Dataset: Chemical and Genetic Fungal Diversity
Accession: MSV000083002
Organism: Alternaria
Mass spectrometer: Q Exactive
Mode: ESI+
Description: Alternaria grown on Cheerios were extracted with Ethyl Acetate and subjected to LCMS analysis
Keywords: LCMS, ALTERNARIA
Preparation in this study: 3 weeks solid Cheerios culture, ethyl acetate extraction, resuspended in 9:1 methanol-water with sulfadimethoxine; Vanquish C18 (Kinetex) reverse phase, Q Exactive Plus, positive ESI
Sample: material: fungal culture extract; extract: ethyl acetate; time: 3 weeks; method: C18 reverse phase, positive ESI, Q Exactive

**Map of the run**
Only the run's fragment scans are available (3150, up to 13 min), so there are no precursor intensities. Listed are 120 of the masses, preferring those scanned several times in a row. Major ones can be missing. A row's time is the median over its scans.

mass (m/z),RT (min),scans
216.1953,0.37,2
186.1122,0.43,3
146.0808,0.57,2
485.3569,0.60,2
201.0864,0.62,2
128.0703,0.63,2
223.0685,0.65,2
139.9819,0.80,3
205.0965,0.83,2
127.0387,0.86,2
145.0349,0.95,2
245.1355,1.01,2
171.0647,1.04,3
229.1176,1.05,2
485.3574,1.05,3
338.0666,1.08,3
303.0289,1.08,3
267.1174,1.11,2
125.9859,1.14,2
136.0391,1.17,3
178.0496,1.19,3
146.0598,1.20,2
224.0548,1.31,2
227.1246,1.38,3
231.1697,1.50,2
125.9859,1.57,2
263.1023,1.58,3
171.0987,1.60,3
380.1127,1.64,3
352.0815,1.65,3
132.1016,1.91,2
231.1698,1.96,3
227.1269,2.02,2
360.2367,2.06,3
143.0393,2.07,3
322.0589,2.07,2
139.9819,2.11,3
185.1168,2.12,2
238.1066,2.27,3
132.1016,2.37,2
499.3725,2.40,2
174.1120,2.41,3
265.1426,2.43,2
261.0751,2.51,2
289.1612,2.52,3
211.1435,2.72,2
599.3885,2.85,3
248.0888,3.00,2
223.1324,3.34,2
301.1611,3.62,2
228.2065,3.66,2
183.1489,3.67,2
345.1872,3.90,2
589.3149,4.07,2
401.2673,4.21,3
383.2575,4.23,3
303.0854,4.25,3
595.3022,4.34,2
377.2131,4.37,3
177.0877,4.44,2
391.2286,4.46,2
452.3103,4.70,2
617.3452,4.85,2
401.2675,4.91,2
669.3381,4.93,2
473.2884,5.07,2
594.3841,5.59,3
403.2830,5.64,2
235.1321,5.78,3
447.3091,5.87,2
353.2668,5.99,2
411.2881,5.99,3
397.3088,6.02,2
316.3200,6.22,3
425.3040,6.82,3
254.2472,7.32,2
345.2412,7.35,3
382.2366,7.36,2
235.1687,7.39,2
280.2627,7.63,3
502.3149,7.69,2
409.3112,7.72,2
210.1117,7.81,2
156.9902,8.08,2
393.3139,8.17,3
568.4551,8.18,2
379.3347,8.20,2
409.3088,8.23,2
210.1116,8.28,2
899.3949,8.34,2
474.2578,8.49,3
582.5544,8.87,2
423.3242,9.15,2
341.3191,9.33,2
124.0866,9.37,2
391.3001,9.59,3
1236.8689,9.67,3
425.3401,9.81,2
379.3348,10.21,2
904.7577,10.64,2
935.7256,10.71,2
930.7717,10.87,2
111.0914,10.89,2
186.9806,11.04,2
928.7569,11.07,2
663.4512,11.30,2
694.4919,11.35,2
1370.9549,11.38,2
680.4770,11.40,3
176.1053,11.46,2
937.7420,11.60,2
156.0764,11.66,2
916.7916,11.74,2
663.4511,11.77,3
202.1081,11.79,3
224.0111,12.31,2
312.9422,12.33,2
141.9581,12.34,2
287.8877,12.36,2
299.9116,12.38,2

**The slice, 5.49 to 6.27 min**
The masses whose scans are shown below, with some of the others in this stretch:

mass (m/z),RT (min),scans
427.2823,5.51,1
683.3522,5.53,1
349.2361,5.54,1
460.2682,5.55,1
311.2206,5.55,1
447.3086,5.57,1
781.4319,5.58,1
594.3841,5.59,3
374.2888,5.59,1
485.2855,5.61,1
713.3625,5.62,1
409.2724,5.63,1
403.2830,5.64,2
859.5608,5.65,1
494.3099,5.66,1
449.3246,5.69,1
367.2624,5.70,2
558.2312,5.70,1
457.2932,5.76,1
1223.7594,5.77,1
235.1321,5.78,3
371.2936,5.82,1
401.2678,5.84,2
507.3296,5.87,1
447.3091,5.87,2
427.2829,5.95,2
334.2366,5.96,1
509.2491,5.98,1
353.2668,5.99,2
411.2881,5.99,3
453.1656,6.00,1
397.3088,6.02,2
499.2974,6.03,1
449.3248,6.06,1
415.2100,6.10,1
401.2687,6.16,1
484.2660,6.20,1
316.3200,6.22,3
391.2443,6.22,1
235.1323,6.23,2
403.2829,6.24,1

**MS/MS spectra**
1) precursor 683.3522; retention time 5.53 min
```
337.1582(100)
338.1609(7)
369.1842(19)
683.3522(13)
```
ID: Tentative formulas, best first: C37H51N2O10+ 0.13.

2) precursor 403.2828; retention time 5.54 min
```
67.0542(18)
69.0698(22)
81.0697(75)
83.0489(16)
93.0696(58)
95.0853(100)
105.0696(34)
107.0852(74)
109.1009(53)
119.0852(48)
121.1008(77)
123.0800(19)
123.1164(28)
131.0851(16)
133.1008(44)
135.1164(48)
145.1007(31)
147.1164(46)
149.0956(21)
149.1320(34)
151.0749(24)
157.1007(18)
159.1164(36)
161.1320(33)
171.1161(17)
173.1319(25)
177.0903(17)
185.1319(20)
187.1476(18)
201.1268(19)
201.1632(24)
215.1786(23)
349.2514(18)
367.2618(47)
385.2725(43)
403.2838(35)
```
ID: Tentatively terpestacin, CC1=CCC2(C)C(=O)C(O)=C(C(C)CO)C2CC=C(C)C(O)CCC(C)=CCC1 (C25H38O4, [M+H]+). Estimated probability 0.51.
Annotated peaks: 67.0542 C5H7+ | 69.0698 C5H9+ | 81.0697 C6H9+ | 83.0489 C5H7O+ | 93.0696 C7H9+ | 95.0853 C7H11+ | 105.0696 C8H9+ | 107.0852 C8H11+ | 109.1009 C8H13+ | 119.0852 C9H11+ | 121.1008 C9H13+ | 123.0800 C8H11O+ | 123.1164 C9H15+ | 131.0851 C10H11+ | 133.1008 C10H13+ | 135.1164 C10H15+ | 145.1007 C11H13+ | 147.1164 C11H15+ | 149.0956 C10H13O+ | 149.1320 C11H17+ | 151.0749 C9H11O2+ | 157.1007 C12H13+ | 159.1164 C12H15+ | 161.1320 C12H17+ | 171.1161 C13H15+ | 173.1319 C13H17+ | 177.0903 C11H13O2+ | 185.1319 C14H17+ | 187.1476 C14H19+ | 201.1268 C14H17O+ | 201.1632 C15H21+ | 215.1786 C16H23+ | 349.2514 C25H33O+ | 367.2618 C25H35O2+ | 385.2725 C25H37O3+ | 403.2838 precursor
Ranked candidates for C25H38O4 [M+H]+: 0.51 terpestacin, CC1=CCC2(C)C(=O)C(O)=C(C(C)CO)C2CC=C(C)C(O)CCC(C)=CCC1 | 0.49 something else

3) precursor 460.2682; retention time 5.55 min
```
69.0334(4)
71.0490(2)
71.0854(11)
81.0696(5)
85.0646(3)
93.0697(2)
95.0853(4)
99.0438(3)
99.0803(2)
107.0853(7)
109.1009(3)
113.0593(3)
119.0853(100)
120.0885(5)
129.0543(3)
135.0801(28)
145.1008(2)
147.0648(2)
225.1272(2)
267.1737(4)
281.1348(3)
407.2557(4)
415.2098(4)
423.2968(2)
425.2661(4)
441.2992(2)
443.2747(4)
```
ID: Ion formula C26H38NO6+; adduct and structure open. This scan alone may not settle the call. Estimated probability 0.95.
Annotated peaks: 69.0334 C4H5O+ | 71.0854 C5H11+ | 81.0696 C6H9+ | 95.0853 C7H11+ | 107.0853 C8H11+ | 119.0853 C9H11+ | 135.0801 C9H11O+ | 267.1737 C19H23O+ | 415.2098 C24H31O6+

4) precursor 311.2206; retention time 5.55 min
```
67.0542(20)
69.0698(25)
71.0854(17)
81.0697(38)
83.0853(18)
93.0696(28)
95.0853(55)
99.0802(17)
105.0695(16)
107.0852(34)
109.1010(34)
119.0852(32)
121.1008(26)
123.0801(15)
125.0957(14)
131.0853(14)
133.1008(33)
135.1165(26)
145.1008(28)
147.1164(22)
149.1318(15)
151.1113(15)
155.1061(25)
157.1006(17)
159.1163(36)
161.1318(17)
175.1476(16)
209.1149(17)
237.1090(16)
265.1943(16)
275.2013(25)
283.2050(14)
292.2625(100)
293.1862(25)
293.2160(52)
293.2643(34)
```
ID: Ion formula C18H31O4+; adduct and structure open. Estimated probability 1.00.
Annotated peaks: 67.0542 C5H7+ | 69.0698 C5H9+ | 71.0854 C5H11+ | 81.0697 C6H9+ | 83.0853 C6H11+ | 93.0696 C7H9+ | 95.0853 C7H11+ | 99.0802 C6H11O+ | 105.0695 C8H9+ | 107.0852 C8H11+ | 109.1010 C8H13+ | 119.0852 C9H11+ | 121.1008 C9H13+ | 123.0801 C8H11O+ | 125.0957 C8H13O+ | 131.0853 C10H11+ | 133.1008 C10H13+ | 135.1165 C10H15+ | 145.1008 C11H13+ | 147.1164 C11H15+ | 149.1318 C11H17+ | 151.1113 C10H15O+ | 155.1061 C9H15O2+ | 157.1006 C12H13+ | 159.1163 C12H15+ | 161.1318 C12H17+ | 175.1476 C13H19+

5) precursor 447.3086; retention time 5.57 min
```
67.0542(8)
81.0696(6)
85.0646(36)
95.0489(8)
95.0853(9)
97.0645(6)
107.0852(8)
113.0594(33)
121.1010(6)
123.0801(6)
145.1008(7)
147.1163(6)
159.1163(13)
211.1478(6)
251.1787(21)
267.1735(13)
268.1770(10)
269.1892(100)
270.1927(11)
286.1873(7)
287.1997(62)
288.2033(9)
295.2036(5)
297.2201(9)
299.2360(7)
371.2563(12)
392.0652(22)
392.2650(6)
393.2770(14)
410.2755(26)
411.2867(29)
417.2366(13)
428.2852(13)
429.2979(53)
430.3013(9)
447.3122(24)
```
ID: Likely formula C27H42O5 ([M+H]+, ion C27H43O5+). Estimated probability 0.80.
Annotated peaks: 67.0542 C5H7+ | 81.0696 C6H9+ | 85.0646 C5H9O+ | 95.0489 C6H7O+ | 95.0853 C7H11+ | 97.0645 C6H9O+ | 107.0852 C8H11+ | 113.0594 C6H9O2+ | 121.1010 C9H13+ | 123.0801 C8H11O+ | 145.1008 C11H13+ | 147.1163 C11H15+ | 159.1163 C12H15+ | 211.1478 C16H19+ | 269.1892 C19H25O+ | 287.1997 C19H27O2+ | 297.2201 C21H29O+ | 299.2360 C21H31O+ | 371.2563 C24H35O3+ | 393.2770 C27H37O2+ | 429.2979 C27H41O4+ | 447.3122 precursor

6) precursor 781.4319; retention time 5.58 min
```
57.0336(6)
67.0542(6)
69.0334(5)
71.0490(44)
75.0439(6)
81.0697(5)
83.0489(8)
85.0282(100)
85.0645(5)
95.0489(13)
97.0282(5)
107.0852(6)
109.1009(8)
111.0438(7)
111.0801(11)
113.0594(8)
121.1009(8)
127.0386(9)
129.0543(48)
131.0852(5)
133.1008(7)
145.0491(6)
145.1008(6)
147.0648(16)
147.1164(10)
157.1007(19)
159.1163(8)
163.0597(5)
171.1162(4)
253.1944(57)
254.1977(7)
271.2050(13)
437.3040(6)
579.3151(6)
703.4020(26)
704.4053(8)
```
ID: Likely formula C41H64O14 ([M+H]+, ion C41H65O14+). Estimated probability 0.78.
Annotated peaks: 57.0336 C3H5O+ | 67.0542 C5H7+ | 69.0334 C4H5O+ | 71.0490 C4H7O+ | 75.0439 C3H7O2+ | 81.0697 C6H9+ | 83.0489 C5H7O+ | 85.0282 C4H5O2+ | 85.0645 C5H9O+ | 95.0489 C6H7O+ | 97.0282 C5H5O2+ | 107.0852 C8H11+ | 109.1009 C8H13+ | 111.0438 C6H7O2+ | 111.0801 C7H11O+ | 113.0594 C6H9O2+ | 121.1009 C9H13+ | 127.0386 C6H7O3+ | 129.0543 C6H9O3+ | 131.0852 C10H11+ | 133.1008 C10H13+ | 145.0491 C6H9O4+ | 145.1008 C11H13+ | 147.0648 C6H11O4+ | 147.1164 C11H15+ | 157.1007 C12H13+ | 159.1163 C12H15+ | 163.0597 C6H11O5+ | 171.1162 C13H15+ | 253.1944 C19H25+ | 271.2050 C19H27O+ | 437.3040 C29H41O3+ | 579.3151 C31H47O10+ | 703.4020 C39H59O11+

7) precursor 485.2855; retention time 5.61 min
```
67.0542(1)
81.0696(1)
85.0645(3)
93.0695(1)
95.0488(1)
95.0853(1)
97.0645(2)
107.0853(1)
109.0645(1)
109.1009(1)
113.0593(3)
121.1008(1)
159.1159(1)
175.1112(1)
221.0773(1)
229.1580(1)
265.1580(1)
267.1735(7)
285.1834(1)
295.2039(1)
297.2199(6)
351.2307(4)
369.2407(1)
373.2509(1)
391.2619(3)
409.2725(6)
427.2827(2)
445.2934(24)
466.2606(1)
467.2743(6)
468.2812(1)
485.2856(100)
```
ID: Likely formula C27H42O6 ([M+Na]+, ion C27H42NaO6+). Estimated probability 0.76.
Annotated peaks: 85.0645 C5H9O+ | 95.0488 C6H7O+ | 97.0645 C6H9O+ | 113.0593 C6H9O2+ | 265.1580 C19H21O+ | 267.1735 C19H23O+ | 295.2039 C21H27O+ | 297.2199 C21H29O+ | 351.2307 C24H31O2+ | 391.2619 C27H35O2+ | 409.2725 C27H37O3+ | 427.2827 C27H39O4+ | 445.2934 C27H41O5+ | 467.2743 C27H40NaO5+ | 485.2856 precursor

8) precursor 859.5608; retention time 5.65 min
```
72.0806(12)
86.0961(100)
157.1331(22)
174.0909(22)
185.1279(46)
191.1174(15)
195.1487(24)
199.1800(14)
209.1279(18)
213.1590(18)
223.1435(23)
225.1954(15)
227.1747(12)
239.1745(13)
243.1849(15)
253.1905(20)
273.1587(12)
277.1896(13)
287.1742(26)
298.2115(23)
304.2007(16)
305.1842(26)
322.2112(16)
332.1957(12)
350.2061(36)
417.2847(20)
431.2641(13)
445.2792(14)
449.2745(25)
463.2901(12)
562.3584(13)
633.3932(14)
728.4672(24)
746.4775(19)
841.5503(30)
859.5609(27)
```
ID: Losses from the precursor: H2O to 841.5503. By mass alone: 157.1331 C8H17N2O+, 86.0961 C5H12N+, 72.0806 C4H10N+. Often a marker: 86.0961 (leucine or isoleucine immonium); isomers are possible.

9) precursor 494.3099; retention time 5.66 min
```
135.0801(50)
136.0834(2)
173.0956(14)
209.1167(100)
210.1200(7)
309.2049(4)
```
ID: [M+NH4]+ of C27H40O7, probably CCCCOCCOCC(O)COc1ccc(C(C)(C)c2ccc(OCC(O)CO)cc2)cc1. Estimated probability 0.78.
Annotated peaks: 135.0801 C9H11O+ | 173.0956 C12H13O+ | 209.1167 C12H17O3+ (piece *C(C)(C)c1ccc(OCC(O)CO)cc1)
Ranked candidates for C27H40O7 [M+NH4]+: 0.78 CCCCOCCOCC(O)COc1ccc(C(C)(C)c2ccc(OCC(O)CO)cc2)cc1 | 0.22 something else

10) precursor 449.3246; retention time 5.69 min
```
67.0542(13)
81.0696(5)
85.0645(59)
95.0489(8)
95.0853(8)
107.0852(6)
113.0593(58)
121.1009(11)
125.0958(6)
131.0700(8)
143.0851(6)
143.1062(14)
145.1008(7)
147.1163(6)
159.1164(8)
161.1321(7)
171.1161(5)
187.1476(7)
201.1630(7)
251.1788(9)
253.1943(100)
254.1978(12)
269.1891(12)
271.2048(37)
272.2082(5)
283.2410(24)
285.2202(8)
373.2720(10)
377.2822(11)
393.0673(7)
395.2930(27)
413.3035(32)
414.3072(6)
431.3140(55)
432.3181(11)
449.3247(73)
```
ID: Ion formula probably C27H45O5+. Estimated probability 0.59.
Annotated peaks: 67.0542 C5H7+ | 81.0696 C6H9+ | 85.0645 C5H9O+ | 95.0489 C6H7O+ | 95.0853 C7H11+ | 107.0852 C8H11+ | 113.0593 C6H9O2+ | 121.1009 C9H13+ | 125.0958 C8H13O+ | 131.0700 C6H11O3+ | 143.0851 C11H11+ | 143.1062 C8H15O2+ | 145.1008 C11H13+ | 147.1163 C11H15+ | 159.1164 C12H15+ | 161.1321 C12H17+ | 171.1161 C13H15+ | 187.1476 C14H19+ | 201.1630 C15H21+ | 271.2048 C19H27O+ | 283.2410 C21H31+ | 285.2202 C20H29O+ | 373.2720 C24H37O3+ | 377.2822 C27H37O+ | 395.2930 C27H39O2+ | 413.3035 C27H41O3+ | 431.3140 C27H43O4+ | 449.3247 precursor

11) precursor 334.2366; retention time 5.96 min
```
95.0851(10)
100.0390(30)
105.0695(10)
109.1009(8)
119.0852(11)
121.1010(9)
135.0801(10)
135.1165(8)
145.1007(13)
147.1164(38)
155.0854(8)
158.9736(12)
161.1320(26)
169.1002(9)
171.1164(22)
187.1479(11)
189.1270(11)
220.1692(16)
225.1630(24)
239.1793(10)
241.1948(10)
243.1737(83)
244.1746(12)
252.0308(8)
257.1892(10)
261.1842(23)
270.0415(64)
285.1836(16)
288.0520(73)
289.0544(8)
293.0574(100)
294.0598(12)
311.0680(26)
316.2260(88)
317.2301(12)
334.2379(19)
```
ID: Ion formula C20H32NO3+; adduct and structure open. Estimated probability 0.99.
Annotated peaks: 95.0851 C7H11+ | 100.0390 C4H6NO2+ | 105.0695 C8H9+ | 109.1009 C8H13+ | 119.0852 C9H11+ | 121.1010 C9H13+ | 135.0801 C9H11O+ | 135.1165 C10H15+ | 145.1007 C11H13+ | 147.1164 C11H15+ | 155.0854 C12H11+ | 161.1320 C12H17+ | 169.1002 C13H13+ | 171.1164 C13H15+ | 187.1479 C14H19+ | 189.1270 C13H17O+ | 220.1692 C14H22NO+ | 225.1630 C17H21+ | 239.1793 C18H23+ | 241.1948 C18H25+ | 243.1737 C17H23O+ | 257.1892 C18H25O+ | 261.1842 C17H25O2+ | 285.1836 C19H25O2+ | 316.2260 C20H30NO2+ | 334.2379 precursor

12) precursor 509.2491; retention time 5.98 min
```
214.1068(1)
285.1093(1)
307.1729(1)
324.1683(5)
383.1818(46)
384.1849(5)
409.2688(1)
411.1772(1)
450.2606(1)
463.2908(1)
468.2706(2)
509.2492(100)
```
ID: Likely formula C28H38O7 ([M+Na]+, ion C28H38NaO7+). Estimated probability 0.85.
Annotated peaks: 324.1683 C19H25NaO3+• | 383.1818 C21H28NaO5+ | 509.2492 precursor

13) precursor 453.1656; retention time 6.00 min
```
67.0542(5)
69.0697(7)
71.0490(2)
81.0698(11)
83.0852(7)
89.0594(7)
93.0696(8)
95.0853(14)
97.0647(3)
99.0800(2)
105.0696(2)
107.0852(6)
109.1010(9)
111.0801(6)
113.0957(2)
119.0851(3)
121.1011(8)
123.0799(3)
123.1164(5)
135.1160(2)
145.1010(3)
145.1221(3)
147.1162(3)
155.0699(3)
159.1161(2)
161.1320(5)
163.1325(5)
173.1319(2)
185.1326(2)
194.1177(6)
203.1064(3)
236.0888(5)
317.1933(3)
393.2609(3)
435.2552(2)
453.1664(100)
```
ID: By mass alone: 173.1319 C13H17+, 163.1325 C8H19O3+, 161.1320 C12H17+, 159.1161 C12H15+, 155.0699 C8H11O3+, 147.1162 C11H15+, 145.1221 C8H17O2+, 145.1010 C11H13+, 135.1160 C10H15+, 123.1164 C9H15+, 123.0799 C8H11O+, 121.1011 C9H13+, 119.0851 C9H11+, 113.0957 C7H13O+, 111.0801 C7H11O+, 109.1010 C8H13+, 107.0852 C8H11+, 105.0696 C8H9+, 99.0800 C6H11O+, 97.0647 C6H9O+, 95.0853 C7H11+, 93.0696 C7H9+, 89.0594 C4H9O2+, 83.0852 C6H11+, 81.0698 C6H9+, 71.0490 C4H7O+, 69.0697 C5H9+, 67.0542 C5H7+. Often a marker: 89.0594 (polyethylene glycol unit); isomers are possible.

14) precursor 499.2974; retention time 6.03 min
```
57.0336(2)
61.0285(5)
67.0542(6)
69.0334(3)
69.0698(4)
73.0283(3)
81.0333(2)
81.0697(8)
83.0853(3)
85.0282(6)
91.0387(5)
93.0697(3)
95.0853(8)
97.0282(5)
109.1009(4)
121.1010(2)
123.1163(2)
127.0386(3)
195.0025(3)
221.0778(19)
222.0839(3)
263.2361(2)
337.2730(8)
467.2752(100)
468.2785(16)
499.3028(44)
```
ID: By mass alone: 95.0853 C7H11+, 91.0387 C3H7O3+, 85.0282 C4H5O2+, 81.0697 C6H9+, 67.0542 C5H7+.

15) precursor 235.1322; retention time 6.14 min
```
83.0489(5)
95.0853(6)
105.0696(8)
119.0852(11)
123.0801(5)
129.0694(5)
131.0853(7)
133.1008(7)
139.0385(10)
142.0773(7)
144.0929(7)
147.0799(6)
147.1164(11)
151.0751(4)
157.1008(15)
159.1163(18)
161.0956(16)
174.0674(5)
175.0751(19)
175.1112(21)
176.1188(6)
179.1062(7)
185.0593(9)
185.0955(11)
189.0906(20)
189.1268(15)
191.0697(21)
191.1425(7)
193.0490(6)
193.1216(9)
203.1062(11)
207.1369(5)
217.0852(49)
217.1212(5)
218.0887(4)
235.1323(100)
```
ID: Ion formula C14H19O3+; adduct and structure open. Estimated probability 0.99.
Annotated peaks: 83.0489 C5H7O+ | 95.0853 C7H11+ | 105.0696 C8H9+ | 119.0852 C9H11+ | 123.0801 C8H11O+ | 129.0694 C10H9+ | 131.0853 C10H11+ | 133.1008 C10H13+ | 139.0385 C7H7O3+ | 142.0773 C11H10+• | 144.0929 C11H12+• | 147.0799 C10H11O+ | 147.1164 C11H15+ | 151.0751 C9H11O2+ | 157.1008 C12H13+ | 159.1163 C12H15+ | 161.0956 C11H13O+ | 175.0751 C11H11O2+ | 175.1112 C12H15O+ | 176.1188 C12H16O+• | 179.1062 C11H15O2+ | 185.0955 C13H13O+ | 189.0906 C12H13O2+ | 189.1268 C13H17O+ | 191.0697 C11H11O3+ | 191.1425 C13H19O+ | 193.1216 C12H17O2+ | 203.1062 C13H15O2+ | 207.1369 C13H19O2+ | 217.1212 C14H17O2+ | 235.1323 precursor
Ranked candidates for C14H18O3 [M+H]+: 0.05 Phomenin B, CC=C(C)C=C(C)c1cc(OC)c(C)c(=O)o1 | 0.05 CC=C(C)C=C(C)c1oc(=O)cc(OC)c1C | 0.90 something else

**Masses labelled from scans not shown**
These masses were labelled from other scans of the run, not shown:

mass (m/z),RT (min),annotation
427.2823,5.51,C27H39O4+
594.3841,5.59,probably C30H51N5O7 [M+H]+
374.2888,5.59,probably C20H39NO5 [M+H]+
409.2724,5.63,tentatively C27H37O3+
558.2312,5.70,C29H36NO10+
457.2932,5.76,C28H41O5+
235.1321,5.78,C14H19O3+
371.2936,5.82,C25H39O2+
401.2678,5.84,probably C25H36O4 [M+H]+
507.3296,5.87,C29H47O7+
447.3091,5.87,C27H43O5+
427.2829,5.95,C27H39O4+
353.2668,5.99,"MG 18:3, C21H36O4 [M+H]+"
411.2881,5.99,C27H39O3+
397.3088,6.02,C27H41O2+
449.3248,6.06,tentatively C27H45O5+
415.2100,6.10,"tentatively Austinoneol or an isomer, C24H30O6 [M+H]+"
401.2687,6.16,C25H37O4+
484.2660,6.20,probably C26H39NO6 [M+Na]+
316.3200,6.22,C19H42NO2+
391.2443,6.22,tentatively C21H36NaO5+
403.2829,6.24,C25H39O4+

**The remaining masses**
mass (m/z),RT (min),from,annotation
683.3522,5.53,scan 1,unlabelled
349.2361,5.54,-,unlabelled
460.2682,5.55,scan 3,probably C26H38NO6+
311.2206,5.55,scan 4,C18H31O4+
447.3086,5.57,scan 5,probably C27H42O5 [M+H]+
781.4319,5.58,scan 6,probably C41H64O14 [M+H]+
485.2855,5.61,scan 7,probably C27H42O6 [M+Na]+
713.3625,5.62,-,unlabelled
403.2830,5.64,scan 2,"tentatively terpestacin, C25H38O4 [M+H]+"
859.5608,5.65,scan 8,unlabelled
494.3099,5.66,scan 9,"likely CCCCOCCOCC(O)COc1ccc(C(C)(C)c2ccc(OCC(O)CO)cc2)cc1, C27H40O7 [M+NH4]+, usually a lab contaminant"
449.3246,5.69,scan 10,tentatively C27H45O5+
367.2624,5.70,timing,probably [M+H-2H2O]+ of the molecule that gives 403.2830 (tentatively terpestacin)
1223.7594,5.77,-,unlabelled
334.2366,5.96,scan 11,C20H32NO3+
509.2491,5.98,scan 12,probably C28H38O7 [M+Na]+
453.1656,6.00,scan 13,unlabelled
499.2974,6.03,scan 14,unlabelled
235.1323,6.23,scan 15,C14H19O3+

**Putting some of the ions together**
- At 5.64 min, 2 masses probably come from one molecule, tentatively terpestacin (C25H38O4): 403.2830 [M+H]+ and 367.2624 [M+H-2H2O]+.